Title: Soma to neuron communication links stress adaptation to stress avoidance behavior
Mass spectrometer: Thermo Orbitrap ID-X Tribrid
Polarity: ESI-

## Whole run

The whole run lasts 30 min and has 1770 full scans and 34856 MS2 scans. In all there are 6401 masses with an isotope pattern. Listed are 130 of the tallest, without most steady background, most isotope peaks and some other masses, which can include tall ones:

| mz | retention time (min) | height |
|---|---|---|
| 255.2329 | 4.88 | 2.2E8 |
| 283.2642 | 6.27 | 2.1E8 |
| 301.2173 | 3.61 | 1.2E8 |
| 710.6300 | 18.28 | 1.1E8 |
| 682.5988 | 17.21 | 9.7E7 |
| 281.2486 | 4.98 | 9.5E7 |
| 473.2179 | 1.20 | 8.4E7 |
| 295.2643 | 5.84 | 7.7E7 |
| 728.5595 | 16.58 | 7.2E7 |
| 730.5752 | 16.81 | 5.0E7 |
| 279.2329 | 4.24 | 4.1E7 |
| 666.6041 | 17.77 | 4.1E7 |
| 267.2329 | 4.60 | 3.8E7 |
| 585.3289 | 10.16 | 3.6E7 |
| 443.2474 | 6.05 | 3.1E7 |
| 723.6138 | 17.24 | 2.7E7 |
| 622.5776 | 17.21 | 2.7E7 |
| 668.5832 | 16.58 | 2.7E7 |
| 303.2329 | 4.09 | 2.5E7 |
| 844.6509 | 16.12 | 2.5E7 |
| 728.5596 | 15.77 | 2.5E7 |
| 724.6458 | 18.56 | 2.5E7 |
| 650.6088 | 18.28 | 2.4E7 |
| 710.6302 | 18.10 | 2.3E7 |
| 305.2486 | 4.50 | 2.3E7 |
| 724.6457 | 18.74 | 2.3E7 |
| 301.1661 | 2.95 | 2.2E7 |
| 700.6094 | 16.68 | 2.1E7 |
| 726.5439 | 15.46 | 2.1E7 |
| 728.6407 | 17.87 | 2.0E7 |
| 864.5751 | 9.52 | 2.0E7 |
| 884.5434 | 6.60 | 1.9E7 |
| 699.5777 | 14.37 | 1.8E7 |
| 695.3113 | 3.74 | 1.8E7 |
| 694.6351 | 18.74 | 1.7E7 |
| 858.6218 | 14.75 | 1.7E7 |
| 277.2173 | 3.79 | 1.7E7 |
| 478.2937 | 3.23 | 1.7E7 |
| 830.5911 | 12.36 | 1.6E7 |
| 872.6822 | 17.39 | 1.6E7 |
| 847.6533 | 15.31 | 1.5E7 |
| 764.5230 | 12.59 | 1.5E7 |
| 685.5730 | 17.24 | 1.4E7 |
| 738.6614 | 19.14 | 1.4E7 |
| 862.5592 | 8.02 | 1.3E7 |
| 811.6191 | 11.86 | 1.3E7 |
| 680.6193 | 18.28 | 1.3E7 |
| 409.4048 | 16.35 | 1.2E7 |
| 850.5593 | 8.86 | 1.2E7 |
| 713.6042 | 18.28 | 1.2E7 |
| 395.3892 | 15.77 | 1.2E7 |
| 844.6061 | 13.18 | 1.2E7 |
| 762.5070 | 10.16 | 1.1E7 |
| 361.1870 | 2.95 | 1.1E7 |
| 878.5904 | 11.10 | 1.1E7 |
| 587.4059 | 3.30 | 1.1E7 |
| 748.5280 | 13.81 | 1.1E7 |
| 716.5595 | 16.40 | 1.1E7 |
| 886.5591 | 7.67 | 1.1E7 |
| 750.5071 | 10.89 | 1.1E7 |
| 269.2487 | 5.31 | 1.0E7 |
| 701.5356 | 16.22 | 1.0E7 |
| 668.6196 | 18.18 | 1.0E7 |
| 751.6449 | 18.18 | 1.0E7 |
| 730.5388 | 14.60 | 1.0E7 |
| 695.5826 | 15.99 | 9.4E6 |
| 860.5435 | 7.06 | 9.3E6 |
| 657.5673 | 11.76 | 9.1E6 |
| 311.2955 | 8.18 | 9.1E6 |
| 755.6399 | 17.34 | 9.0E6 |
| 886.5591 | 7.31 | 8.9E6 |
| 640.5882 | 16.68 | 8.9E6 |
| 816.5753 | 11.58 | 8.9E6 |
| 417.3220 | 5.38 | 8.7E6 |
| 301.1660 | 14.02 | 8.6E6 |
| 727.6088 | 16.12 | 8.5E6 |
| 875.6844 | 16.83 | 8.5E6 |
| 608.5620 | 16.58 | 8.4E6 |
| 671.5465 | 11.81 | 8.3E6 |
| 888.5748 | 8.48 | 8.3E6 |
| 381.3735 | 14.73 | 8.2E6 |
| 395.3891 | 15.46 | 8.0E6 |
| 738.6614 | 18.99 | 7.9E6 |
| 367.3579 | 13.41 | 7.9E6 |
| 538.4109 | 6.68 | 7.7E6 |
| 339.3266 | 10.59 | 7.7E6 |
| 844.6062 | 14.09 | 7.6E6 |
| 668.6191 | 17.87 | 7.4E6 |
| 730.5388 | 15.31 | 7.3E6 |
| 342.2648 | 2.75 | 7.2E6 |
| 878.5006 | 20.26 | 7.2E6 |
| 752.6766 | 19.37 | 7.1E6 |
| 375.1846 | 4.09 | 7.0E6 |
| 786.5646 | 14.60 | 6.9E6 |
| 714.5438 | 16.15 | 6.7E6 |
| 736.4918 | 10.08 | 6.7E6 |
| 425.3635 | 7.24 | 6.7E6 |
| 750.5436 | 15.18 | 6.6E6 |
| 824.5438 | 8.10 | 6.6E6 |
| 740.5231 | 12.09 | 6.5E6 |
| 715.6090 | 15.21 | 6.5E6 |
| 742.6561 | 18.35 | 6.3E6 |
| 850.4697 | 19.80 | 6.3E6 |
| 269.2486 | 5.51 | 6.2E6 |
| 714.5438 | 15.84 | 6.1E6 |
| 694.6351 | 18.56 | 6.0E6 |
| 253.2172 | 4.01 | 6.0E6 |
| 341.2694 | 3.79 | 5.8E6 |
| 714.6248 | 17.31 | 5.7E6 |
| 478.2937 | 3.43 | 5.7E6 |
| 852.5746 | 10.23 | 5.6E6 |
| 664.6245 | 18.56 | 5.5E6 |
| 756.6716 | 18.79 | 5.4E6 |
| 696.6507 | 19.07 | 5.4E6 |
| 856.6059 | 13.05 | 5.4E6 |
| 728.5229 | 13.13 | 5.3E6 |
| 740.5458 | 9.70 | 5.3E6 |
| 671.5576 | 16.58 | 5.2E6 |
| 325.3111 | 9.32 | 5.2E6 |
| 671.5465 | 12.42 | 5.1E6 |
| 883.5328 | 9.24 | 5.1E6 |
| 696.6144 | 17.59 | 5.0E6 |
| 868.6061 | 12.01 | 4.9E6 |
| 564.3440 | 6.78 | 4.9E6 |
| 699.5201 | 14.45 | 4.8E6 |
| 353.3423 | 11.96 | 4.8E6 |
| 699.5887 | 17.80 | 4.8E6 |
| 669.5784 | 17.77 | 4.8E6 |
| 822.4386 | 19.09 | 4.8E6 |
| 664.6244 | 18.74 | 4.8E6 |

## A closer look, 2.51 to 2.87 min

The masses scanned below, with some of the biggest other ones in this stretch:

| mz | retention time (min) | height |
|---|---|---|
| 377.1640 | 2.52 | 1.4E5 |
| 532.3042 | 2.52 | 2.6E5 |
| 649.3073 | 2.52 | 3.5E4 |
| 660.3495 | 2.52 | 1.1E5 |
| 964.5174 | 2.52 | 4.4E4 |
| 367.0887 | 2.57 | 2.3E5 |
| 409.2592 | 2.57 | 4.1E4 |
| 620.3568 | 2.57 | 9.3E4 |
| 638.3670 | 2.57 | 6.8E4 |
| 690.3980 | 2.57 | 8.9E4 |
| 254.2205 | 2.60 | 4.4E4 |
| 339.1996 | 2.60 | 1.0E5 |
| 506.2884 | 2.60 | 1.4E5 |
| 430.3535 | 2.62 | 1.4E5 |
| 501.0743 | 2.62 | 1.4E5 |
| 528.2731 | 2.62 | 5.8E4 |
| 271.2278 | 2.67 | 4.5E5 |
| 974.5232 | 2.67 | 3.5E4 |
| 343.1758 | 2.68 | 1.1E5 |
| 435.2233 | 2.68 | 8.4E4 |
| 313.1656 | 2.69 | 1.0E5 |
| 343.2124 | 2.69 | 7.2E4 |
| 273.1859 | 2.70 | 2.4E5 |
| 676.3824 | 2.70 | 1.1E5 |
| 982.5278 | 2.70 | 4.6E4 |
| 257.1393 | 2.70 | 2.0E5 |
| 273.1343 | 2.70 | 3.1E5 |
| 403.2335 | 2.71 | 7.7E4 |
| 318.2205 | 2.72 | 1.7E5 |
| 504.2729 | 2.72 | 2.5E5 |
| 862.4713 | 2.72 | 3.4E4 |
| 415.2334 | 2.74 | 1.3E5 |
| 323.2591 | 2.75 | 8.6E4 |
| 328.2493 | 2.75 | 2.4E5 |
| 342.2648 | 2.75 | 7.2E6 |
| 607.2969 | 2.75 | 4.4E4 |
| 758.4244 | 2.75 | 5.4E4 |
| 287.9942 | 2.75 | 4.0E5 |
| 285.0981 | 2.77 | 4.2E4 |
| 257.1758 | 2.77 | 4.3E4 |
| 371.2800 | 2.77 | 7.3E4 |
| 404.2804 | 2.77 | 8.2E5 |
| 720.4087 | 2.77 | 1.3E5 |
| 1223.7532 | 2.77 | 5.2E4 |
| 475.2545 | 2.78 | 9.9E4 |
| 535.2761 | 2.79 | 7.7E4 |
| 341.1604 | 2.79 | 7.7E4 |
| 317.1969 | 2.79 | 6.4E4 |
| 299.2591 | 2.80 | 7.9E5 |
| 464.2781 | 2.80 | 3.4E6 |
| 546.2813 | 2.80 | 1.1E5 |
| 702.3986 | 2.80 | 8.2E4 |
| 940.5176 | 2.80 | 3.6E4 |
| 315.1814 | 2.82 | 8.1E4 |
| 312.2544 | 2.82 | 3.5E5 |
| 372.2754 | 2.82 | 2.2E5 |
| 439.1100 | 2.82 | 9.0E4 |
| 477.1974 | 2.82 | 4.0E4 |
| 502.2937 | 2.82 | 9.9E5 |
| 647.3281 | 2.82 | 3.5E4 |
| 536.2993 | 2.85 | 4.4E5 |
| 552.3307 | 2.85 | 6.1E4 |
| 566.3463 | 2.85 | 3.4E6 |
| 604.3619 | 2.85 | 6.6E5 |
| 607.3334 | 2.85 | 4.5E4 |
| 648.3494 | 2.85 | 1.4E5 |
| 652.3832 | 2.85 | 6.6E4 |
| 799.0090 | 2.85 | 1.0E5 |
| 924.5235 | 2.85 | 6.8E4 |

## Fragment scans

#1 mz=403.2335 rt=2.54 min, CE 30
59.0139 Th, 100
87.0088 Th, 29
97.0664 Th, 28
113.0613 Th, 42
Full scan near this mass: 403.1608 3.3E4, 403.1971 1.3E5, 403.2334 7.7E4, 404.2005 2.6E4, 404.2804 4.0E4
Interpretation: Composition C20H35O8-; not identified further. (p = 0.98).
Peaks:
- 113.0613 C6H9O2-
- 97.0664 C6H9O-
- 87.0088 C3H3O3-
- 59.0139 C2H3O2-

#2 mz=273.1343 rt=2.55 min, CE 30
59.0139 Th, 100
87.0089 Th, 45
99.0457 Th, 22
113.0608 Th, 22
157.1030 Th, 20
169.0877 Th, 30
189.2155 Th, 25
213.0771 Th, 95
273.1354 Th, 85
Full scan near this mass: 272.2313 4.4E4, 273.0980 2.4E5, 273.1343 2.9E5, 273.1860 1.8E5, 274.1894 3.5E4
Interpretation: Composition C13H21O6-; not identified further. (p = 1.00).
Peaks:
- 273.1354 C13H21O6- precursor
- 213.0771 C10H13O5- (loss of C3H8O)
- 169.0877 C9H13O3-
- 157.1030 C12H13-
- 113.0608 C6H9O2-
- 99.0457 C5H7O2-
- 87.0089 C3H3O3-
- 59.0139 C2H3O2-

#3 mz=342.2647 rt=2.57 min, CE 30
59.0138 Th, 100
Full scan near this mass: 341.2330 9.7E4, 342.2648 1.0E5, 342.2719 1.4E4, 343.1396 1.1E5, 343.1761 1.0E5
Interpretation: Composition C19H36NO4-; not identified further. (p = 0.95).
Peaks:
- 59.0138 C2H3O2-

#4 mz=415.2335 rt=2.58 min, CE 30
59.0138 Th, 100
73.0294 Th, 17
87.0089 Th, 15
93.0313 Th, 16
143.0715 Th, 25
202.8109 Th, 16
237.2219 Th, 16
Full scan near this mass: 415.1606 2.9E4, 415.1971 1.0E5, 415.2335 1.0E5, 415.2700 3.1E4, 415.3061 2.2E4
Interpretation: Composition C21H35O8-; not identified further. (p = 0.98).
Peaks:
- 237.2219 C16H29O-
- 143.0715 C7H11O3-
- 87.0089 C3H3O3-
- 73.0294 C3H5O2-
- 59.0138 C2H3O2-

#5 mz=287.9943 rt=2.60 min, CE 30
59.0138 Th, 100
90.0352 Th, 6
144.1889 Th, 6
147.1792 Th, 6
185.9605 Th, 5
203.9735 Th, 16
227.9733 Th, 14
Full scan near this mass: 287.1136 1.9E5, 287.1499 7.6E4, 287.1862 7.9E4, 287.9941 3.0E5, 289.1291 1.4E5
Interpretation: Neutral losses: C2H4O2 to 227.9733. Ranked ion formulas (unconfirmed): C8H8N3O5P2-, score 0.77; C6H11NO8PS-, score 0.10. The first would be C8H9N3O5P2 as [M-H]-. Under C8H8N3O5P2-: peaks explained: 227.9733 C6H4N3O3P2-, 203.9735 C4H4N3O3P2-, 90.0352 C6H4N-, 59.0138 C2H3O2-. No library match.

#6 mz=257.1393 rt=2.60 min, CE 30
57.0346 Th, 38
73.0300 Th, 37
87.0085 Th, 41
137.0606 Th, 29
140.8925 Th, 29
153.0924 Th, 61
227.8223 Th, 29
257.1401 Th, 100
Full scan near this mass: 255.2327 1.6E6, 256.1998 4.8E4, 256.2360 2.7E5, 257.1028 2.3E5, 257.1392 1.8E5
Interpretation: Composition C13H21O5-; not identified further. (p = 0.96).
Peaks:
- 257.1401 C13H21O5- precursor
- 153.0924 C9H13O2-
- 137.0606 C8H9O2-
- 87.0085 C3H3O3-
- 73.0300 C3H5O2-
- 57.0346 C3H5O-

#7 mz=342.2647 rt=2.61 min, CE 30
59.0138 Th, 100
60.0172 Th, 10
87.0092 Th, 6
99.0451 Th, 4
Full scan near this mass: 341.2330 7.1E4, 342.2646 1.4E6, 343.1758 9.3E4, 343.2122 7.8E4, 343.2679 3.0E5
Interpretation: Composition C19H36NO4-; not identified further. (p = 0.95).
Peaks:
- 99.0451 C5H7O2-
- 87.0092 C3H3O3-
- 59.0138 C2H3O2-

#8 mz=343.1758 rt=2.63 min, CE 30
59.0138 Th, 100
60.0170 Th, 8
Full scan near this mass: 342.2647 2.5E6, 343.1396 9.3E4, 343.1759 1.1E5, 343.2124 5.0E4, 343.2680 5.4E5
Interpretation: Composition C17H27O7-; not identified further. (p = 0.98).
Peaks:
- 59.0138 C2H3O2-

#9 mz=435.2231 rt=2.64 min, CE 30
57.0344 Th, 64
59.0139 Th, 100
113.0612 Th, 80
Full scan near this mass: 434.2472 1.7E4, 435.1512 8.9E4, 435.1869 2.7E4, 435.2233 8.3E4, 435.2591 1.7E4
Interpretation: Composition C20H35O10-; not identified further. (p = 0.95).
Peaks:
- 113.0612 C6H9O2-
- 59.0139 C2H3O2-
- 57.0344 C3H5O-

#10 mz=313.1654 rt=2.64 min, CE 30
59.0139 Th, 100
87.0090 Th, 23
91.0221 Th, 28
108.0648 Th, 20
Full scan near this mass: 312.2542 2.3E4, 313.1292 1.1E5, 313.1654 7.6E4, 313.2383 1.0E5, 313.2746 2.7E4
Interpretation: Composition C16H25O6-; not identified further. (p = 0.94).
Peaks:
- 87.0090 C3H3O3-
- 59.0139 C2H3O2-

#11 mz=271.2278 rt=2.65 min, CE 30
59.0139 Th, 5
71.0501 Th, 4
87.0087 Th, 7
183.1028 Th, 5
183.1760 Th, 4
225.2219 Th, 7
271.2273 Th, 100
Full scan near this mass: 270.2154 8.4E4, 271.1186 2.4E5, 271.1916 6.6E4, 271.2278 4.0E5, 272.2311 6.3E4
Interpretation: Composition C16H31O3-; not identified further. (p = 0.91).
Peaks:
- 271.2273 C16H31O3- precursor
- 225.2219 C15H29O- (loss of CH2O2)
- 183.1760 C12H23O- (loss of C4H8O2)
- 87.0087 C3H3O3-
- 71.0501 C4H7O-
- 59.0139 C2H3O2-

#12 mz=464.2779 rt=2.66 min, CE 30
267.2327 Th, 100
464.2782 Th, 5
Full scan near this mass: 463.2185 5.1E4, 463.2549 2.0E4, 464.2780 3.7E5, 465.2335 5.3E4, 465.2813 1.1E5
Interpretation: [M-H]- of LPE 17:1, C22H44NO7P (rule-based lipid annotation). Double-bond position and branching are not determined.
Peaks:
- 464.2782 C22H43NO7P- precursor
- 267.2327 C17H31O2-

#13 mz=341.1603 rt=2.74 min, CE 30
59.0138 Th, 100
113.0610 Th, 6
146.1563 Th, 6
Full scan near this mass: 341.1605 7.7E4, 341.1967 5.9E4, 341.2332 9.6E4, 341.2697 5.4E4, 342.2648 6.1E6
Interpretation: Composition C17H25O7-; not identified further. (p = 0.95).
Peaks:
- 113.0610 C6H9O2-
- 59.0138 C2H3O2-

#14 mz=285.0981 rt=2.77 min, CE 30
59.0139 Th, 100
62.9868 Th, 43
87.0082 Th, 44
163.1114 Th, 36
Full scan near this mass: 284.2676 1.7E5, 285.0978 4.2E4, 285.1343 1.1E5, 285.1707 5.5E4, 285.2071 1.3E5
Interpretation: Composition C13H17O7-; not identified further. (p = 0.90).
Peaks:
- 87.0082 C3H3O3-
- 59.0139 C2H3O2-

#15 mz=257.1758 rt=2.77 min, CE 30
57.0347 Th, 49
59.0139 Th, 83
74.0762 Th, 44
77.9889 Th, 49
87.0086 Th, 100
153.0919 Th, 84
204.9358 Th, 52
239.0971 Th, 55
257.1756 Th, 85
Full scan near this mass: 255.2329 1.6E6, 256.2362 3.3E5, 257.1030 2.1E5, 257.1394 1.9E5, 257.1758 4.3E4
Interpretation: Composition C14H25O4-; not identified further. (p = 0.91).
Peaks:
- 257.1756 C14H25O4- precursor
- 153.0919 C9H13O2-
- 87.0086 C3H3O3-
- 59.0139 C2H3O2-
- 57.0347 C3H5O-

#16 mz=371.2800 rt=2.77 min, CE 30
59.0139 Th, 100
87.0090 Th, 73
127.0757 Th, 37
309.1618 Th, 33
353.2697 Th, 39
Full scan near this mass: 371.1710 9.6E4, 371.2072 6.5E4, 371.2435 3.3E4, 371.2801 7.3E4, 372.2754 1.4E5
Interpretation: Composition C21H39O5-; not identified further. (p = 0.99).
Peaks:
- 353.2697 C21H37O4- (loss of H2O)
- 127.0757 C7H11O2-
- 87.0090 C3H3O3-
- 59.0139 C2H3O2-

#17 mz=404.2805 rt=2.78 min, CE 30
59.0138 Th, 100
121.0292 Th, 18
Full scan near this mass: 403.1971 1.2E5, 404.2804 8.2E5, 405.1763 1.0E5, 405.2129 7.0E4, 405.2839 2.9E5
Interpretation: Likely formula C24H39NO4 ([M-H]-, ion C24H38NO4-). (p = 0.84).
Peaks:
- 121.0292 C7H5O2-
- 59.0138 C2H3O2-

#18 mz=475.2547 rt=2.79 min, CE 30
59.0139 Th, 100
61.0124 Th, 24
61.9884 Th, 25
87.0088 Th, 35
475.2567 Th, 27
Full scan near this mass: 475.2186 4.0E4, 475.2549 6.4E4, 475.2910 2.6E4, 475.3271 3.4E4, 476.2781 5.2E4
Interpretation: Composition C23H39O10-; not identified further. Another ion of the same compound would help confirm this. (p = 0.90).
Peaks:
- 475.2567 C23H39O10- precursor
- 87.0088 C3H3O3-
- 59.0139 C2H3O2-

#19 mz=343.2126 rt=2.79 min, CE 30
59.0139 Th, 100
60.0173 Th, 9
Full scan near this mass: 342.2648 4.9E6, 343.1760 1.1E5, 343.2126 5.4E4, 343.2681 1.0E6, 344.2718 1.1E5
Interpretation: Composition C18H31O6-; not identified further. (p = 0.91).
Peaks:
- 59.0139 C2H3O2-

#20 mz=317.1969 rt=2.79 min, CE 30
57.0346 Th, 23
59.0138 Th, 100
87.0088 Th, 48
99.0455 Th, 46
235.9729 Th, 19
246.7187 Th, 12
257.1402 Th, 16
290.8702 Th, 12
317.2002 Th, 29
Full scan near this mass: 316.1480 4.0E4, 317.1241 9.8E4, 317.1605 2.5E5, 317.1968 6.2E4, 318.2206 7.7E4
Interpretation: Composition C16H29O6-; not identified further. (p = 0.98).
Peaks:
- 317.2002 C16H29O6- precursor
- 257.1402 C13H21O5- (loss of C3H8O)
- 99.0455 C5H7O2-
- 87.0088 C3H3O3-
- 59.0138 C2H3O2-
- 57.0346 C3H5O-

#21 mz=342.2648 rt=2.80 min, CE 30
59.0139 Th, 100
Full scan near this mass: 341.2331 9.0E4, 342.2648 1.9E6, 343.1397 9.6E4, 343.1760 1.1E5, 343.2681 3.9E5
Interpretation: Composition C19H36NO4-; not identified further. (p = 0.96).
Peaks:
- 59.0139 C2H3O2-

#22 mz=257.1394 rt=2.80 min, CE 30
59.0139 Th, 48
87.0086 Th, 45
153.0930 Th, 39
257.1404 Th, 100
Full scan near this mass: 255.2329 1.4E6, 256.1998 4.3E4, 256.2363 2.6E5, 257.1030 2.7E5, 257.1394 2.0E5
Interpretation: Composition C13H21O5-; not identified further. (p = 0.96).
Peaks:
- 257.1404 C13H21O5- precursor
- 153.0930 C9H13O2-
- 87.0086 C3H3O3-
- 59.0139 C2H3O2-

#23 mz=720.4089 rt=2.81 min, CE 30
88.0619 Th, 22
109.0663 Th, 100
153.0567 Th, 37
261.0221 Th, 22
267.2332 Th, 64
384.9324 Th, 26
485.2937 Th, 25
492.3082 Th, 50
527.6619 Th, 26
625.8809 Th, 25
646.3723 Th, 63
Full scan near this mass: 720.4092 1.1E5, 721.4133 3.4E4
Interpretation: Composition C35H63NO12P-; not identified further. (p = 0.95).
Peaks:
- 646.3723 C32H57NO10P- (loss of C3H6O2)
- 492.3082 C24H47NO7P-
- 267.2332 C17H31O2-
- 153.0567 C8H9O3-
- 109.0663 C7H9O-

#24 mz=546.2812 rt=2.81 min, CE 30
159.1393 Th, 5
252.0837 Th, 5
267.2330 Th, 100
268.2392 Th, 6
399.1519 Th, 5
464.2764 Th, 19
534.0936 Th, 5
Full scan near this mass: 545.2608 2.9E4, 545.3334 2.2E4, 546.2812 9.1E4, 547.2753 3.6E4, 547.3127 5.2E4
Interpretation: Appears at about the same time as scan 12, and together they fit one molecule, C22H44NO7P, as [M-H]- there and [M-H+CH3COONa]- here. From this scan alone: Ranked ion formulas (unconfirmed): C28H40N3O8-, score 0.61. The first would be C28H41N3O8 as [M-H]-. Under C28H40N3O8-: peaks explained: 464.2764 C24H38N3O6-, 267.2330 C17H31O2-, 252.0837 C7H14N3O7-, 159.1393 C9H19O2-. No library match.

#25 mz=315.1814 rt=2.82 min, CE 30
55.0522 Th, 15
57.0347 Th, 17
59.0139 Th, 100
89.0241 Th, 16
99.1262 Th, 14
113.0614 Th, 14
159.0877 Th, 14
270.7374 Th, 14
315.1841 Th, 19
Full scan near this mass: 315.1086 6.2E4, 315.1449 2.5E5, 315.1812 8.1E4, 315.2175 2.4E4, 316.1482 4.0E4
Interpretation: Composition C16H27O6-; not identified further. (p = 0.97).
Peaks:
- 315.1841 C16H27O6- precursor
- 113.0614 C6H9O2-
- 89.0241 C3H5O3-
- 59.0139 C2H3O2-
- 57.0347 C3H5O-

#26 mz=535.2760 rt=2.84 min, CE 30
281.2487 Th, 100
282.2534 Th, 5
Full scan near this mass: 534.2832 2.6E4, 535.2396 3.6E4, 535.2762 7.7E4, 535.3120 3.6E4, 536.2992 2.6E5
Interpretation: Tentative composition C25H43O12-. Another ion of the same compound would help confirm this. (p = 0.77).
Peaks:
- 281.2487 C18H33O2-

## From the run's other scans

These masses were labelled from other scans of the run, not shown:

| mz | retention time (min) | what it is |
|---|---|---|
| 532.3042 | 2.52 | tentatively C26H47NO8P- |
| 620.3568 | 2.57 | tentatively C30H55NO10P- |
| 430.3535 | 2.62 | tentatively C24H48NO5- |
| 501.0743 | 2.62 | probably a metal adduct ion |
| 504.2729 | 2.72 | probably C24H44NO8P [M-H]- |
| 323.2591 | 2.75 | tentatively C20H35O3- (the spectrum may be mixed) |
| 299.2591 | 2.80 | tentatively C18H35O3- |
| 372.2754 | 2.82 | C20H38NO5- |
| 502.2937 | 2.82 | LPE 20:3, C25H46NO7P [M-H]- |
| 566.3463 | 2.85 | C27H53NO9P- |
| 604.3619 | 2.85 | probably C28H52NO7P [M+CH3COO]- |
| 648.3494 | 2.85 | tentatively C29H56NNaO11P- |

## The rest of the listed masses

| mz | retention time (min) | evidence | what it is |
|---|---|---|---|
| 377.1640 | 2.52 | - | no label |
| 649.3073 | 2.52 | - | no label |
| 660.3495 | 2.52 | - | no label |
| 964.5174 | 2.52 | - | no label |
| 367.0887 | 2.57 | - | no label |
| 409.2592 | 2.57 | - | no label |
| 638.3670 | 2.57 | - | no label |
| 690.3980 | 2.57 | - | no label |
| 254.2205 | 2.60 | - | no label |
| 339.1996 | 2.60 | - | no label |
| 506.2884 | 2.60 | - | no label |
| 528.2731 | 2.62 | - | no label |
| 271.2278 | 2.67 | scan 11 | C16H31O3- |
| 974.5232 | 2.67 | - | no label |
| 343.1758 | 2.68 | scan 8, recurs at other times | C17H27O7- (perhaps background, or a peak's tail) |
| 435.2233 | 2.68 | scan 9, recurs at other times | C20H35O10- (perhaps background, or a peak's tail) |
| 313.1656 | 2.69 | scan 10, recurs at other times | C16H25O6- (perhaps background, or a peak's tail) |
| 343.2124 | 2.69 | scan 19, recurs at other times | C18H31O6- (perhaps background, or a peak's tail) |
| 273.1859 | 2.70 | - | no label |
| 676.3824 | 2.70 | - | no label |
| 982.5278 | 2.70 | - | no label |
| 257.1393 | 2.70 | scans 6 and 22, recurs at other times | C13H21O5- (perhaps background, or a peak's tail) |
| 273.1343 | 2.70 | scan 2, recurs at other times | C13H21O6- (perhaps background, or a peak's tail) |
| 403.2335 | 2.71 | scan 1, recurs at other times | C20H35O8- (perhaps background, or a peak's tail) |
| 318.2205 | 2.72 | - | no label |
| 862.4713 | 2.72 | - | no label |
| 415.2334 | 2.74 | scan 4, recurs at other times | C21H35O8- (perhaps background, or a peak's tail) |
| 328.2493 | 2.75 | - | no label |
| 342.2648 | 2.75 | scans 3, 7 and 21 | C19H36NO4- |
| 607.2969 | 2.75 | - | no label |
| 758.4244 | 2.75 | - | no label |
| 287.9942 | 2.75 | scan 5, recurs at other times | no label (perhaps background, or a peak's tail) |
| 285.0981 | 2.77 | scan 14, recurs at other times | C13H17O7- (perhaps background, or a peak's tail) |
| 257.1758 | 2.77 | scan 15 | C14H25O4- |
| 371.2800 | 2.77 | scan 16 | C21H39O5- |
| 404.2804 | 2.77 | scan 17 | probably C24H39NO4 [M-H]- |
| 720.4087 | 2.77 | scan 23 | C35H63NO12P- |
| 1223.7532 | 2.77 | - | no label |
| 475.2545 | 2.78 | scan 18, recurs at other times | probably C23H39O10- (perhaps background, or a peak's tail) |
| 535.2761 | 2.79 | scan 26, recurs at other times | tentatively C25H43O12- (perhaps background, or a peak's tail) |
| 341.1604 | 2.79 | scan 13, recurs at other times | C17H25O7- (perhaps background, or a peak's tail) |
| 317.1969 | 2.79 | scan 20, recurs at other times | C16H29O6- (perhaps background, or a peak's tail) |
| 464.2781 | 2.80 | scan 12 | LPE 17:1, C22H44NO7P [M-H]- |
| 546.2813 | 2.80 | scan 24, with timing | probably [M-H+CH3COONa]- of the molecule that gives 464.2781 (LPE 17:1) |
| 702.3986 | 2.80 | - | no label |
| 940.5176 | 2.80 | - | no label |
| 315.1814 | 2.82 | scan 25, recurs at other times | C16H27O6- (perhaps background, or a peak's tail) |
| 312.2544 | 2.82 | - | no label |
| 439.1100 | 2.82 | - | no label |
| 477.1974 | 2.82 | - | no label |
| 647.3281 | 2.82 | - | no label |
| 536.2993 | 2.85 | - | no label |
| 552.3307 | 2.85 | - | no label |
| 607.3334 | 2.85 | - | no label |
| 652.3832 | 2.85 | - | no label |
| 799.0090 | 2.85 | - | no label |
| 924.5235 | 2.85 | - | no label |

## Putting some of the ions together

- At 2.80 min, 2 masses probably come from one molecule, LPE 17:1 (C22H44NO7P): 464.2781 [M-H]- and 546.2813 [M-H+CH3COONa]-.